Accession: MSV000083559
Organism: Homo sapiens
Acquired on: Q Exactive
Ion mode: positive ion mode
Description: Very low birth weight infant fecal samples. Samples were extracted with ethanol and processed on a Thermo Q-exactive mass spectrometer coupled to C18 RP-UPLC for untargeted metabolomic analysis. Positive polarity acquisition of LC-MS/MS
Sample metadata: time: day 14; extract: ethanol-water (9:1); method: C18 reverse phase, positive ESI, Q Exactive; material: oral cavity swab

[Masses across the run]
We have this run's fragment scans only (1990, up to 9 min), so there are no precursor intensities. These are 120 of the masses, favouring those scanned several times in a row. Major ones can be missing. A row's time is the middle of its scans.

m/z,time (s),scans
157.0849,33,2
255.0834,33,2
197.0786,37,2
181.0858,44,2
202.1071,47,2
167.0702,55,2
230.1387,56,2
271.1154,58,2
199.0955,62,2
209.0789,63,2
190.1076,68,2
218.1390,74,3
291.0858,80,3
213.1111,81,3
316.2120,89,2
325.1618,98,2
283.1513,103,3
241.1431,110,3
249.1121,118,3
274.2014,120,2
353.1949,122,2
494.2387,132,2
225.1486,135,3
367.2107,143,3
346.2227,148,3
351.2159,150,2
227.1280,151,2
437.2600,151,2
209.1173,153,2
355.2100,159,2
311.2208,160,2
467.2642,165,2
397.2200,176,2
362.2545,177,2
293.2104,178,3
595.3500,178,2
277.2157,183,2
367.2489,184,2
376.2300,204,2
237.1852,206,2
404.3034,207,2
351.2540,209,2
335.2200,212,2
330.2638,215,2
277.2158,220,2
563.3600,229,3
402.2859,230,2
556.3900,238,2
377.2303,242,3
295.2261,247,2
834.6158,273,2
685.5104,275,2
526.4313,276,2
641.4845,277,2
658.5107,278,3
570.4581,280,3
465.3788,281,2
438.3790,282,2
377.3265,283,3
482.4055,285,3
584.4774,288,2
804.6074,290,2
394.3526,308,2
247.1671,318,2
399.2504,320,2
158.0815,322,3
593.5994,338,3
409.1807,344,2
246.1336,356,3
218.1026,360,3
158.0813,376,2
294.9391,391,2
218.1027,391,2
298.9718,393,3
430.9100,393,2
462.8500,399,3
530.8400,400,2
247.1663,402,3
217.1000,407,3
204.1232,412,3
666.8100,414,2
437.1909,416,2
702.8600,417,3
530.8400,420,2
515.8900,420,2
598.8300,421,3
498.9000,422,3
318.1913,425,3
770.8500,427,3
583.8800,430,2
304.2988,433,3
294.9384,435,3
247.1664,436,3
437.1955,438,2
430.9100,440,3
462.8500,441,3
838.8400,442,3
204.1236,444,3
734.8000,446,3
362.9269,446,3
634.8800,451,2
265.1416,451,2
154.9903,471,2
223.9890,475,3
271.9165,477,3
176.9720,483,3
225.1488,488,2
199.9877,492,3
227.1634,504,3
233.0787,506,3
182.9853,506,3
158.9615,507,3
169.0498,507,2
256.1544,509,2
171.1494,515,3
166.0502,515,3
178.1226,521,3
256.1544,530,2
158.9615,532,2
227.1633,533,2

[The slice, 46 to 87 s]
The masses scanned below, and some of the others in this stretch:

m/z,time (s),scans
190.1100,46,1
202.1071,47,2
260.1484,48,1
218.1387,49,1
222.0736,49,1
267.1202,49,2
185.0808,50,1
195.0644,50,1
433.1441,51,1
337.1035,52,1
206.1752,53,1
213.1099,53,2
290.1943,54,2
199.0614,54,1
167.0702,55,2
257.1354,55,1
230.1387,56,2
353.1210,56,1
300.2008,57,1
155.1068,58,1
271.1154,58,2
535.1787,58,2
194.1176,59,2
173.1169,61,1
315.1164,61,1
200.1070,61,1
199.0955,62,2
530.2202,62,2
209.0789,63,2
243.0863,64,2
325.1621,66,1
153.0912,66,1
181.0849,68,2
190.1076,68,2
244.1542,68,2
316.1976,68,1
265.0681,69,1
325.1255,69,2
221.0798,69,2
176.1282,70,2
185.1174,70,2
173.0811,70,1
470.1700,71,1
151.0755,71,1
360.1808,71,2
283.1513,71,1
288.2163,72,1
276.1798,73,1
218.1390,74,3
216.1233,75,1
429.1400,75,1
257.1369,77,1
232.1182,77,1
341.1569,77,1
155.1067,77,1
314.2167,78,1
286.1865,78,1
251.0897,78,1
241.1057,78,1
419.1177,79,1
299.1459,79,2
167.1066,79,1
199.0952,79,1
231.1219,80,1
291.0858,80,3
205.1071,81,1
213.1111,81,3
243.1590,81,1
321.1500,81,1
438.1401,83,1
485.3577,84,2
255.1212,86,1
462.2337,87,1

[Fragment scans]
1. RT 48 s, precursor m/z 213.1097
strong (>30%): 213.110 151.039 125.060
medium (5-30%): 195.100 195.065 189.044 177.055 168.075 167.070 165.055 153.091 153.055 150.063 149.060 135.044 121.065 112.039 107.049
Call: Ion formula probably C9H18NaO4+. The call may need more than this one scan.

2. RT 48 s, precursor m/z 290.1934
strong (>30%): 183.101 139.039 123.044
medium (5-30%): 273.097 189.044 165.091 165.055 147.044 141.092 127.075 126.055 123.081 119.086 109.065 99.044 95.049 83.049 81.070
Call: Small ions: 119.086 C9H11+, 83.049 C5H7O+, 81.070 C6H9+. Formula: undetermined. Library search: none.

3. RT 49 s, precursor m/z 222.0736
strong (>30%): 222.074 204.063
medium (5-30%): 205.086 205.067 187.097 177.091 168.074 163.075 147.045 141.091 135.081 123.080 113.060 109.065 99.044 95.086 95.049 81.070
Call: Likely formula C9H13NO4 ([M+Na]+, ion C9H13NNaO4+).
Annotated peaks: m/z 81.070 C6H9+; m/z 95.049 C6H7O+; m/z 95.086 C7H11+; m/z 99.044 C5H7O2+; m/z 109.065 C7H9O+; m/z 113.060 C6H9O2+; m/z 135.081 C9H11O+ (H2NNaO3 lost); m/z 141.091 C8H13O2+ (CNNaO2 lost); m/z 147.045 C9H7O2+; m/z 204.063 C9H11NNaO3+ (H2O lost); m/z 222.074 precursor

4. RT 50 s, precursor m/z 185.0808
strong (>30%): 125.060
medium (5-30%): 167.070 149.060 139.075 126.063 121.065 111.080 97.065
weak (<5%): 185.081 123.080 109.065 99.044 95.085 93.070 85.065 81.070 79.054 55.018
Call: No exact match. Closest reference: Papyracillic acid A, C=C1C(C)C(C)(O)OC12OC(=O)C=C2OC ([M+H]+ 227.0914), shifted by -42.0106 (-C2H2O). So [M+H]+ of C9H12O4. The scaffold is a hypothesis.
Annotated peaks: m/z 55.018 C3H3O+; m/z 79.054 C6H7+; m/z 81.070 C6H9+; m/z 93.070 C7H9+ (C2H4O4 lost); m/z 97.065 C6H9O+ (C3H4O3 lost); m/z 109.065 C7H9O+ (C2H4O3 lost); m/z 111.080 C7H11O+ (C2H2O3 lost); m/z 121.065 C8H9O+ (CH2O2 + H2O lost); m/z 125.060 C7H9O2+ (C2H4O2 lost); m/z 139.075 C8H11O2+ (CH2O2 lost); m/z 149.060 C9H9O2+ (2 H2O lost); m/z 167.070 C9H11O3+ (H2O lost); m/z 185.081 precursor

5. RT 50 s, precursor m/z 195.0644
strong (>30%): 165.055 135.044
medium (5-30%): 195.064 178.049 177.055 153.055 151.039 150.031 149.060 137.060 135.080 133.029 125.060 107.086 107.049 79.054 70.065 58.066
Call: Neutral losses: CH2O to 165.055, C2H2O to 153.055, CH2O2 to 149.060, C2H4O2 to 135.044. Small ions: 153.055 C8H9O3+, 125.060 C7H9O2+, 107.086 C8H11+, 107.049 C7H7O+, 79.054 C6H7+, 58.066 C3H8N+. Formula: undetermined. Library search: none.

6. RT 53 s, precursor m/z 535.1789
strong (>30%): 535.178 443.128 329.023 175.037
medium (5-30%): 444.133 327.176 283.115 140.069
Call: [M+H]+ of C25H25F3N4O6; best candidate, uncertain: O=[N+]([O-])c1cn2c(n1)OC(COc1ccc(N3CCC(OCc4ccc(OC(F)(F)F)cc4)CC3)cc1)C2. This scan alone may not settle the call.
Annotated peaks: m/z 140.069 C5H9F3N+; m/z 443.128 C22H19F2N3O5+•; m/z 535.178 precursor
Structure candidates for C25H25F3N4O6 [M+H]+, most likely first: O=[N+]([O-])c1cn2c(n1)OC(COc1ccc(N3CCC(OCc4ccc(OC(F)(F)F)cc4)CC3)cc1)C2, p=57%; other, p=43%

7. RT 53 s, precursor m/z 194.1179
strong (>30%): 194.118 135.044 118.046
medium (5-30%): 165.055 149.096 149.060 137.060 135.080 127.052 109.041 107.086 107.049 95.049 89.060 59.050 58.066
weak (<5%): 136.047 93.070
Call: Likely formula C11H15NO2 ([M+H]+, ion C11H16NO2+).
Annotated peaks: m/z 58.066 C3H8N+; m/z 59.050 C3H7O+; m/z 93.070 C7H9+; m/z 95.049 C6H7O+ (C5H9NO lost); m/z 107.049 C7H7O+ (C4H9NO lost); m/z 107.086 C8H11+ (C3H5NO2 lost); m/z 135.044 C8H7O2+ (C3H9N lost); m/z 135.080 C9H11O+ (C2H5NO lost); m/z 137.060 C8H9O2+ (C3H7N lost); m/z 149.060 C9H9O2+ (C2H7N lost); m/z 149.096 C10H13O+ (CH3NO lost); m/z 194.118 precursor

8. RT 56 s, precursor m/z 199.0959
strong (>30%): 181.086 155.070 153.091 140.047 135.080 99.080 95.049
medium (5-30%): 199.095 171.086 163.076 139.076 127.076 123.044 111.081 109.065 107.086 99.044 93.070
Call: Ion formula probably C10H15O4+. This scan alone may not settle the call.
Annotated peaks: m/z 93.070 C7H9+; m/z 95.049 C6H7O+; m/z 99.044 C5H7O2+; m/z 99.080 C6H11O+; m/z 107.086 C8H11+ (C2H4O4 lost); m/z 109.065 C7H9O+ (C3H6O3 lost); m/z 111.081 C7H11O+ (C3H4O3 lost); m/z 123.044 C7H7O2+ (C3H8O2 lost); m/z 127.076 C7H11O2+ (C3H4O2 lost); m/z 135.080 C9H11O+ (CH2O2 + H2O lost); m/z 139.076 C8H11O2+ (C2H4O2 lost); m/z 140.047 C7H8O3+•; m/z 153.091 C9H13O2+ (CH2O2 lost); m/z 155.070 C8H11O3+ (C2H4O lost); m/z 163.076 C10H11O2+ (2 H2O lost); m/z 181.086 C10H13O3+ (H2O lost); m/z 199.095 precursor

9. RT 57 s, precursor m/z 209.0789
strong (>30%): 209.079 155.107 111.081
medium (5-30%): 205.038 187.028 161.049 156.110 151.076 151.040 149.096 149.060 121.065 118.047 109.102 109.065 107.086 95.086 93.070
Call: Ion formula probably C9H14NaO4+. This ion alone may not settle the call. Some main peaks are unassigned, so the spectrum may be mixed.

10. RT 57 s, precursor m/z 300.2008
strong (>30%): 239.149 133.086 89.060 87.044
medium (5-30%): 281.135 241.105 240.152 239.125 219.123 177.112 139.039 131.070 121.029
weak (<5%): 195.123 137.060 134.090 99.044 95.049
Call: [M+NH4]+ of C12H26O7; best candidate, uncertain: Hexaethylene glycol, OCCOCCOCCOCCOCCOCCO.
Annotated peaks: m/z 87.044 C4H7O2+; m/z 89.060 C4H9O2+; m/z 95.049 C6H7O+; m/z 99.044 C5H7O2+; m/z 121.029 C7H5O2+; m/z 131.070 C6H11O3+; m/z 133.086 C6H13O3+; m/z 139.039 C7H7O3+; m/z 219.123 C10H19O5+; m/z 239.149 C10H23O6+ (C2H7NO lost)
Structure candidates for C12H26O7 [M+NH4]+, most likely first: Hexaethylene glycol, OCCOCCOCCOCCOCCOCCO, p=68%; other, p=32%

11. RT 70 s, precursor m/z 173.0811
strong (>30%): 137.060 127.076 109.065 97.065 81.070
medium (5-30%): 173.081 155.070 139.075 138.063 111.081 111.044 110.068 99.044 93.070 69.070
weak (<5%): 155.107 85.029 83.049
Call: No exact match. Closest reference: Terrein, CC=CC1=CC(=O)C(O)C1O ([M+H]+ 155.0703), shifted by +18.0106 (+H2O). That gives C8H13O4+. The link is tentative.
Annotated peaks: m/z 81.070 C6H9+ (C2H4O4 lost); m/z 93.070 C7H9+ (CH4O4 lost); m/z 97.065 C6H9O+ (C2H4O3 lost); m/z 109.065 C7H9O+ (CH2O2 + H2O lost); m/z 111.044 C6H7O2+ (C2H6O2 lost); m/z 111.081 C7H11O+ (CH2O3 lost); m/z 127.076 C7H11O2+ (CH2O2 lost); m/z 137.060 C8H9O2+ (2 H2O lost); m/z 155.070 C8H11O3+ (H2O lost); m/z 173.081 precursor

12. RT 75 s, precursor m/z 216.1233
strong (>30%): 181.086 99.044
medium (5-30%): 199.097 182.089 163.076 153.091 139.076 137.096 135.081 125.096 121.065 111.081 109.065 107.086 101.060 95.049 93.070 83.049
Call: Likely formula C10H14O4 ([M+NH4]+, ion C10H18NO4+).
Annotated peaks: m/z 83.049 C5H7O+; m/z 93.070 C7H9+; m/z 95.049 C6H7O+; m/z 99.044 C5H7O2+; m/z 101.060 C5H9O2+; m/z 107.086 C8H11+; m/z 109.065 C7H9O+; m/z 111.081 C7H11O+; m/z 121.065 C8H9O+; m/z 125.096 C8H13O+ (C2H5NO3 lost); m/z 135.081 C9H11O+; m/z 137.096 C9H13O+ (CH5NO3 lost); m/z 139.076 C8H11O2+ (C2H7NO2 lost); m/z 153.091 C9H13O2+ (CH5NO2 lost); m/z 163.076 C10H11O2+ (2 H2O + NH3 lost); m/z 181.086 C10H13O3+ (H2O + NH3 lost); m/z 199.097 C10H15O4+ (NH3 lost)
Structure candidates for C10H14O4 [M+NH4]+, most likely first: 1-(2-methyl-5-oxooxolan-2-yl)pentane-1,4-dione, CC(=O)CCC(=O)C1(C)CCC(=O)O1, p=23%; CC1C2OC3(C)CC(=O)C1CC3(O)O2, p=3%; other, p=74%

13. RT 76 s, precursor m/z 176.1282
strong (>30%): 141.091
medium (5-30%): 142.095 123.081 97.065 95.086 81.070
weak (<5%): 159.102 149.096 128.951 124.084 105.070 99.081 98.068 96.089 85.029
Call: Likely formula C8H14O3 ([M+NH4]+, ion C8H18NO3+).
Annotated peaks: m/z 81.070 C6H9+; m/z 85.029 C4H5O2+; m/z 95.086 C7H11+; m/z 97.065 C6H9O+; m/z 141.091 C8H13O2+ (H2O + NH3 lost)

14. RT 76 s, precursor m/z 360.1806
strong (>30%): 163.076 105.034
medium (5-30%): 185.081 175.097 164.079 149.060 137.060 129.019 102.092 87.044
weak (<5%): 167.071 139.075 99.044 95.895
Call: Composition C20H26NO5+; not identified further. Likely class: Benzene and substituted derivatives.
Annotated peaks: m/z 87.044 C4H7O2+; m/z 105.034 C7H5O+; m/z 129.019 C5H5O4+; m/z 137.060 C8H9O2+; m/z 139.075 C8H11O2+; m/z 149.060 C9H9O2+; m/z 163.076 C10H11O2+; m/z 167.071 C9H11O3+; m/z 175.097 C8H15O4+; m/z 185.081 C9H13O4+

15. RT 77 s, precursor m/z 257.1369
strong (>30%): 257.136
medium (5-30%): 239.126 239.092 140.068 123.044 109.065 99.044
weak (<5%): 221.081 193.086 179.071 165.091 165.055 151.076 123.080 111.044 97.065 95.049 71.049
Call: Neutral losses: H2O to 239.126. Small ions: 123.044 C7H7O2+, 111.044 C6H7O2+, 109.065 C7H9O+, 99.044 C5H7O2+, 97.065 C6H9O+, 95.049 C6H7O+, 71.049 C4H7O+. Formula: undetermined. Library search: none.

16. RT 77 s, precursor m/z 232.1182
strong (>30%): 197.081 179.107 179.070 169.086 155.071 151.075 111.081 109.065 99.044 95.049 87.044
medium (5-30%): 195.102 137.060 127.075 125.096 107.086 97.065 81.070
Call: Likely formula C10H14O5 ([M+NH4]+, ion C10H18NO5+).
Annotated peaks: m/z 81.070 C6H9+; m/z 87.044 C4H7O2+; m/z 95.049 C6H7O+; m/z 97.065 C6H9O+; m/z 99.044 C5H7O2+; m/z 107.086 C8H11+; m/z 109.065 C7H9O+; m/z 111.081 C7H11O+; m/z 125.096 C8H13O+; m/z 127.075 C7H11O2+; m/z 137.060 C8H9O2+; m/z 151.075 C9H11O2+; m/z 155.071 C8H11O3+ (C2H7NO2 lost); m/z 169.086 C9H13O3+ (CH5NO2 lost); m/z 179.070 C10H11O3+ (2 H2O + NH3 lost); m/z 197.081 C10H13O4+ (H2O + NH3 lost)

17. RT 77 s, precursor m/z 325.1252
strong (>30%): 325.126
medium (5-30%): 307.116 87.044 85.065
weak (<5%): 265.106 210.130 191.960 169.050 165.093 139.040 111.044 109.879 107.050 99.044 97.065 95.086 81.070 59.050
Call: Neutral losses: H2O to 307.116. Small ions: 111.044 C6H7O2+, 107.050 C7H7O+, 99.044 C5H7O2+, 97.065 C6H9O+, 95.086 C7H11+, 87.044 C4H7O2+, 85.065 C5H9O+, 81.070 C6H9+, 59.050 C3H7O+. Formula: undetermined. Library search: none.

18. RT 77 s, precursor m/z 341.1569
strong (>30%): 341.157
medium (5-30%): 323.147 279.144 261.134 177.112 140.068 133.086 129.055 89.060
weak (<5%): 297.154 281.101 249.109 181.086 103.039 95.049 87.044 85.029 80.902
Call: Neutral losses: H2O to 323.147. Small ions: 133.086 C6H13O3+, 103.039 C4H7O3+, 89.060 C4H9O2+, 87.044 C4H7O2+, 85.029 C4H5O2+. Commonly read as 133.086 (polyethylene glycol unit), 89.060 (polyethylene glycol unit), though other structures fit. Formula: undetermined. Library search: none.

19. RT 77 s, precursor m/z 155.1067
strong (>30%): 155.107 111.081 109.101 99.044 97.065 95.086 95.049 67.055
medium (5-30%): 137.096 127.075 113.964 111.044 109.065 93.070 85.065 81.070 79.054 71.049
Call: Composition C9H15O2+; not identified further.
Annotated peaks: m/z 67.055 C5H7+ (C4H8O2 lost); m/z 71.049 C4H7O+ (C5H8O lost); m/z 79.054 C6H7+ (C3H8O2 lost); m/z 81.070 C6H9+ (C3H6O2 lost); m/z 85.065 C5H9O+ (C4H6O lost); m/z 93.070 C7H9+ (C2H6O2 lost); m/z 95.049 C6H7O+ (C3H8O lost); m/z 95.086 C7H11+ (C2H4O2 lost); m/z 97.065 C6H9O+ (C3H6O lost); m/z 99.044 C5H7O2+ (C4H8 lost); m/z 109.065 C7H9O+ (C2H6O lost); m/z 109.101 C8H13+ (CH2O2 lost); m/z 111.044 C6H7O2+ (C3H8 lost); m/z 111.081 C7H11O+ (C2H4O lost); m/z 127.075 C7H11O2+ (C2H4 lost); m/z 137.096 C9H13O+ (H2O lost); m/z 155.107 precursor

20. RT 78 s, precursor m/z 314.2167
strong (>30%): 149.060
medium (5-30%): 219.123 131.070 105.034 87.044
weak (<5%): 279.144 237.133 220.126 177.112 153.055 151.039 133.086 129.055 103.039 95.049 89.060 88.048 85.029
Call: Ion formula probably C13H32NO7+. The call may need more than this one scan.
Annotated peaks: m/z 87.044 C4H7O2+; m/z 105.034 C7H5O+; m/z 131.070 C6H11O3+; m/z 149.060 C9H9O2+; m/z 219.123 C10H19O5+; m/z 237.133 C10H21O6+
Structure candidates for C13H28O7 [M+NH4]+, most likely first: hexaethylene glycol monomethyl ether, COCCOCCOCCOCCOCCOCCO, p=18%; OCCCOCCOCCOCCOCCOCCO, p=4%; other, p=78%

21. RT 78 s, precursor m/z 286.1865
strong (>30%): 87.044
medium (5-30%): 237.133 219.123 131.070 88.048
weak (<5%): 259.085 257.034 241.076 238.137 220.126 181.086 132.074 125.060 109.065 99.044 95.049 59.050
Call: Likely formula C11H24O7 ([M+NH4]+, ion C11H28NO7+).
Annotated peaks: m/z 87.044 C4H7O2+; m/z 131.070 C6H11O3+; m/z 219.123 C10H19O5+; m/z 237.133 C10H21O6+
Structure candidates for C11H24O7 [M+NH4]+, most likely first: COC(O)COCCOCCOCCOCCO, p=15%; other, p=85%

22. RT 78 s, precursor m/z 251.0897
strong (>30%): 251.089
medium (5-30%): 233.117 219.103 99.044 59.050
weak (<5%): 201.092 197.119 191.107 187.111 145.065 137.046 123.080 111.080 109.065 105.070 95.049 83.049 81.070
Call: Ion formula probably C11H16NaO5+. This scan alone may not settle the call.
Annotated peaks: m/z 59.050 C3H7O+; m/z 81.070 C6H9+; m/z 83.049 C5H7O+; m/z 95.049 C6H7O+; m/z 99.044 C5H7O2+; m/z 105.070 C8H9+; m/z 109.065 C7H9O+; m/z 111.080 C7H11O+; m/z 145.065 C10H9O+; m/z 251.089 precursor

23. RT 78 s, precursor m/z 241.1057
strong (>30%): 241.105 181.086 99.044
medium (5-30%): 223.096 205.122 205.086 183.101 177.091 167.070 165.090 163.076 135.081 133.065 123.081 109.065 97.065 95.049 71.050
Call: Neutral losses: H2O to 223.096, 2 H2O to 205.086. Small ions: 135.081 C9H11O+, 109.065 C7H9O+, 99.044 C5H7O2+, 97.065 C6H9O+, 95.049 C6H7O+, 71.050 C4H7O+. Formula: undetermined. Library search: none.

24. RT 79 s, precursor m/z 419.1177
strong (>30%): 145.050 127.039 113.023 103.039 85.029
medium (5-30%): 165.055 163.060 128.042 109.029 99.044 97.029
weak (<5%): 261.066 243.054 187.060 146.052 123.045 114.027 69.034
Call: Likely formula C17H22O12 ([M+H]+, ion C17H23O12+). Likely class: Saccharolipids.
Annotated peaks: m/z 69.034 C4H5O+; m/z 85.029 C4H5O2+; m/z 97.029 C5H5O2+; m/z 99.044 C5H7O2+; m/z 103.039 C4H7O3+; m/z 109.029 C6H5O2+; m/z 113.023 C5H5O3+; m/z 123.045 C7H7O2+; m/z 127.039 C6H7O3+; m/z 145.050 C6H9O4+; m/z 163.060 C6H11O5+; m/z 165.055 C9H9O3+; m/z 187.060 C8H11O5+
Structure candidates for C17H22O12 [M+H]+, most likely first: CC(O)(CC(=O)O)CC(=O)OCC1OC(Oc2coccc2=O)C(O)C(O)C1O (in silico), p=18%; other, p=82%

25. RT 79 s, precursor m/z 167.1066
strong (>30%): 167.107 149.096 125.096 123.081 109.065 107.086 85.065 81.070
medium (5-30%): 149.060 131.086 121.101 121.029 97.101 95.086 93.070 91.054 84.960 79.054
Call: Composition C10H15O2+; not identified further.
Annotated peaks: m/z 79.054 C6H7+ (C4H8O2 lost); m/z 81.070 C6H9+ (C4H6O2 lost); m/z 85.065 C5H9O+ (C5H6O lost); m/z 91.054 C7H7+ (C3H8O2 lost); m/z 93.070 C7H9+ (C3H6O2 lost); m/z 95.086 C7H11+ (C3H4O2 lost); m/z 97.101 C7H13+ (C3H2O2 lost); m/z 107.086 C8H11+ (C2H4O2 lost); m/z 109.065 C7H9O+ (C3H6O lost); m/z 121.101 C9H13+ (CH2O2 lost); m/z 125.096 C8H13O+ (C2H2O lost); m/z 131.086 C10H11+ (2 H2O lost); m/z 149.096 C10H13O+ (H2O lost); m/z 167.107 precursor

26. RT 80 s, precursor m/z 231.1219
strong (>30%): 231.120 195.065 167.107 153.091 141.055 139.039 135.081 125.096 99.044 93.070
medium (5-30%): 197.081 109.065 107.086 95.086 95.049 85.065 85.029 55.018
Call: Neutral losses: CH2O2 + H2O to 167.107, C6H10O4 to 85.065. Small ions: 141.055 C7H9O3+, 125.096 C8H13O+, 109.065 C7H9O+, 107.086 C8H11+, 99.044 C5H7O2+, 95.086 C7H11+, 95.049 C6H7O+, 93.070 C7H9+, 85.065 C5H9O+, 85.029 C4H5O2+, 55.018 C3H3O+. Formula: undetermined. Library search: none.

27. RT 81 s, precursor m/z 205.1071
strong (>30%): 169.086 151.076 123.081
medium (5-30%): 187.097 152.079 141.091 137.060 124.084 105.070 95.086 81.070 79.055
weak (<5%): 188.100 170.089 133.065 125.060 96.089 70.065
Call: Level 3: related to the [M+H]+ ion of Hydroxysebacic acid, O=C(O)CCCCCCC(O)CC(=O)O, with -CH2 (-14.0157 Da). So [M+H]+ of C9H16O5. The scaffold is a hypothesis.
Annotated peaks: m/z 79.055 C6H7+; m/z 81.070 C6H9+; m/z 95.086 C7H11+; m/z 105.070 C8H9+; m/z 133.065 C9H9O+; m/z 141.091 C8H13O2+ (CH2O2 + H2O lost); m/z 151.076 C9H11O2+ (3 H2O lost); m/z 169.086 C9H13O3+ (2 H2O lost); m/z 187.097 C9H15O4+ (H2O lost)

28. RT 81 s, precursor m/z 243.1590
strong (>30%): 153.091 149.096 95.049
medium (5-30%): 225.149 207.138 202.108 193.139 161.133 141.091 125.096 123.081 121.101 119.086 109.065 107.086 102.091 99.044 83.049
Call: Likely formula C13H22O4 ([M+H]+, ion C13H23O4+).
Annotated peaks: m/z 83.049 C5H7O+; m/z 95.049 C6H7O+; m/z 99.044 C5H7O2+; m/z 107.086 C8H11+; m/z 109.065 C7H9O+; m/z 119.086 C9H11+; m/z 121.101 C9H13+; m/z 125.096 C8H13O+; m/z 141.091 C8H13O2+; m/z 149.096 C10H13O+; m/z 153.091 C9H13O2+ (C4H10O2 lost); m/z 161.133 C12H17+; m/z 207.138 C13H19O2+ (2 H2O lost); m/z 225.149 C13H21O3+ (H2O lost)

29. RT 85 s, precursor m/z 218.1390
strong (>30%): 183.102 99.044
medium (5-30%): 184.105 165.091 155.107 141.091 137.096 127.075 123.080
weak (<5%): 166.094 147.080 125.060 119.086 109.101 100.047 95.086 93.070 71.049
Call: Likely formula C10H16O4 ([M+NH4]+, ion C10H20NO4+).
Annotated peaks: m/z 99.044 C5H7O2+; m/z 125.060 C7H9O2+; m/z 127.075 C7H11O2+ (C3H9NO2 lost); m/z 137.096 C9H13O+; m/z 141.091 C8H13O2+ (C2H7NO2 lost); m/z 155.107 C9H15O2+ (CH5NO2 lost); m/z 165.091 C10H13O2+ (2 H2O + NH3 lost); m/z 183.102 C10H15O3+ (H2O + NH3 lost)
Structure candidates for C10H16O4 [M+NH4]+, most likely first: 6,9-dioxo-decanoic acid, CC(=O)CCC(=O)CCCCC(=O)O, p=18%; other, p=82%

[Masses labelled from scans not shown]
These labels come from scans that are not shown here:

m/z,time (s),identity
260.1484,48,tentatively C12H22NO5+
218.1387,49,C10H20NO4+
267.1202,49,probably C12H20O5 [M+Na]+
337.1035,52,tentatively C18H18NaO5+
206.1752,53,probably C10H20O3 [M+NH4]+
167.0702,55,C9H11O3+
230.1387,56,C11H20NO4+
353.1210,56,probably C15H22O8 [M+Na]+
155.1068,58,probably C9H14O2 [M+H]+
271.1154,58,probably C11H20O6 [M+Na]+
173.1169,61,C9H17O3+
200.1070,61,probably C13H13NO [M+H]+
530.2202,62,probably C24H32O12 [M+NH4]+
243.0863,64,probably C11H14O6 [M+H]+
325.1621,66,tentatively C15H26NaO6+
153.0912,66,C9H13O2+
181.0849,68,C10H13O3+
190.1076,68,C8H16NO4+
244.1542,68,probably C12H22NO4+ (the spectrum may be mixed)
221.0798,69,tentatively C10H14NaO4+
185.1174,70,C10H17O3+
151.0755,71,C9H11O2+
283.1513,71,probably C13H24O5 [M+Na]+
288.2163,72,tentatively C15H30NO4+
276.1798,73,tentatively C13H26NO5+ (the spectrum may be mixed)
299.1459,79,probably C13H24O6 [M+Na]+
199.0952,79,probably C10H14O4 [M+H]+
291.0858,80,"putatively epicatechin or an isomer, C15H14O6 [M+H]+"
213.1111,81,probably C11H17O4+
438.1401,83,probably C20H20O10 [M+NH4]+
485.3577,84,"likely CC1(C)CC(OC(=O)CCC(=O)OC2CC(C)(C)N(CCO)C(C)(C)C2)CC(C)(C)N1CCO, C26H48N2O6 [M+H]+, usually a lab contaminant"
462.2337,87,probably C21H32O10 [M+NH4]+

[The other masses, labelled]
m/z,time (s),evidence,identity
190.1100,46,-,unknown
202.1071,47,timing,probably [M+NH4]+ of the molecule that gives 185.0808 (C9H12O4)
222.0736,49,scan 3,probably C9H13NO4 [M+Na]+
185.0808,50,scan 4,probably C9H12O4 [M+H]+
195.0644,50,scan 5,unknown
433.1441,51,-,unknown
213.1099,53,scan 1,tentatively C9H18NaO4+
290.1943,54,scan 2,unknown
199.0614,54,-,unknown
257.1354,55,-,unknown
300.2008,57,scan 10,"tentatively Hexaethylene glycol, C12H26O7 [M+NH4]+, usually a lab contaminant"
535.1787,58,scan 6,"tentatively O=[N+]([O-])c1cn2c(n1)OC(COc1ccc(N3CCC(OCc4ccc(OC(F)(F)F)cc4)CC3)cc1)C2, C25H25F3N4O6 [M+H]+"
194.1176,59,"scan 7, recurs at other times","probably C11H15NO2 [M+H]+ (perhaps background, or a peak's tail)"
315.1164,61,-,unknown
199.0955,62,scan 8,tentatively C10H15O4+
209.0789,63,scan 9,tentatively C9H14NaO4+ (the spectrum may be mixed)
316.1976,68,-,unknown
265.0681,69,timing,probably [M+Na]+ of the molecule that gives 243.0863 (C11H14O6)
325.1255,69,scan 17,unknown
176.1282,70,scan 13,probably C8H14O3 [M+NH4]+
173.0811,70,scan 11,C8H13O4+
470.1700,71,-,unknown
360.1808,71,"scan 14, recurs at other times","C20H26NO5+ (perhaps background, or a peak's tail)"
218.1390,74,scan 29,probably C10H16O4 [M+NH4]+
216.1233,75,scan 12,probably C10H14O4 [M+NH4]+
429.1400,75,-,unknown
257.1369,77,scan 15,unknown
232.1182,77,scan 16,probably C10H14O5 [M+NH4]+
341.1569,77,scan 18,unknown
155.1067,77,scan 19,C9H15O2+
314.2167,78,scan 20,tentatively C13H32NO7+
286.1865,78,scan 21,probably C11H24O7 [M+NH4]+
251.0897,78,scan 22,tentatively C11H16NaO5+
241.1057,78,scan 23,unknown
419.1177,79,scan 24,probably C17H22O12 [M+H]+
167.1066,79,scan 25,C10H15O2+
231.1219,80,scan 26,unknown
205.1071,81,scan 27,probably C9H16O5 [M+H]+
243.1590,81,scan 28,probably C13H22O4 [M+H]+
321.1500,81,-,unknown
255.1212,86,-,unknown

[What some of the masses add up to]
- At 50 s, 2 masses probably come from one molecule, C9H12O4: 185.0808 [M+H]+ and 202.1071 [M+NH4]+.
- At 64 s, 2 masses probably come from one molecule, C11H14O6: 243.0863 [M+H]+ and 265.0681 [M+Na]+.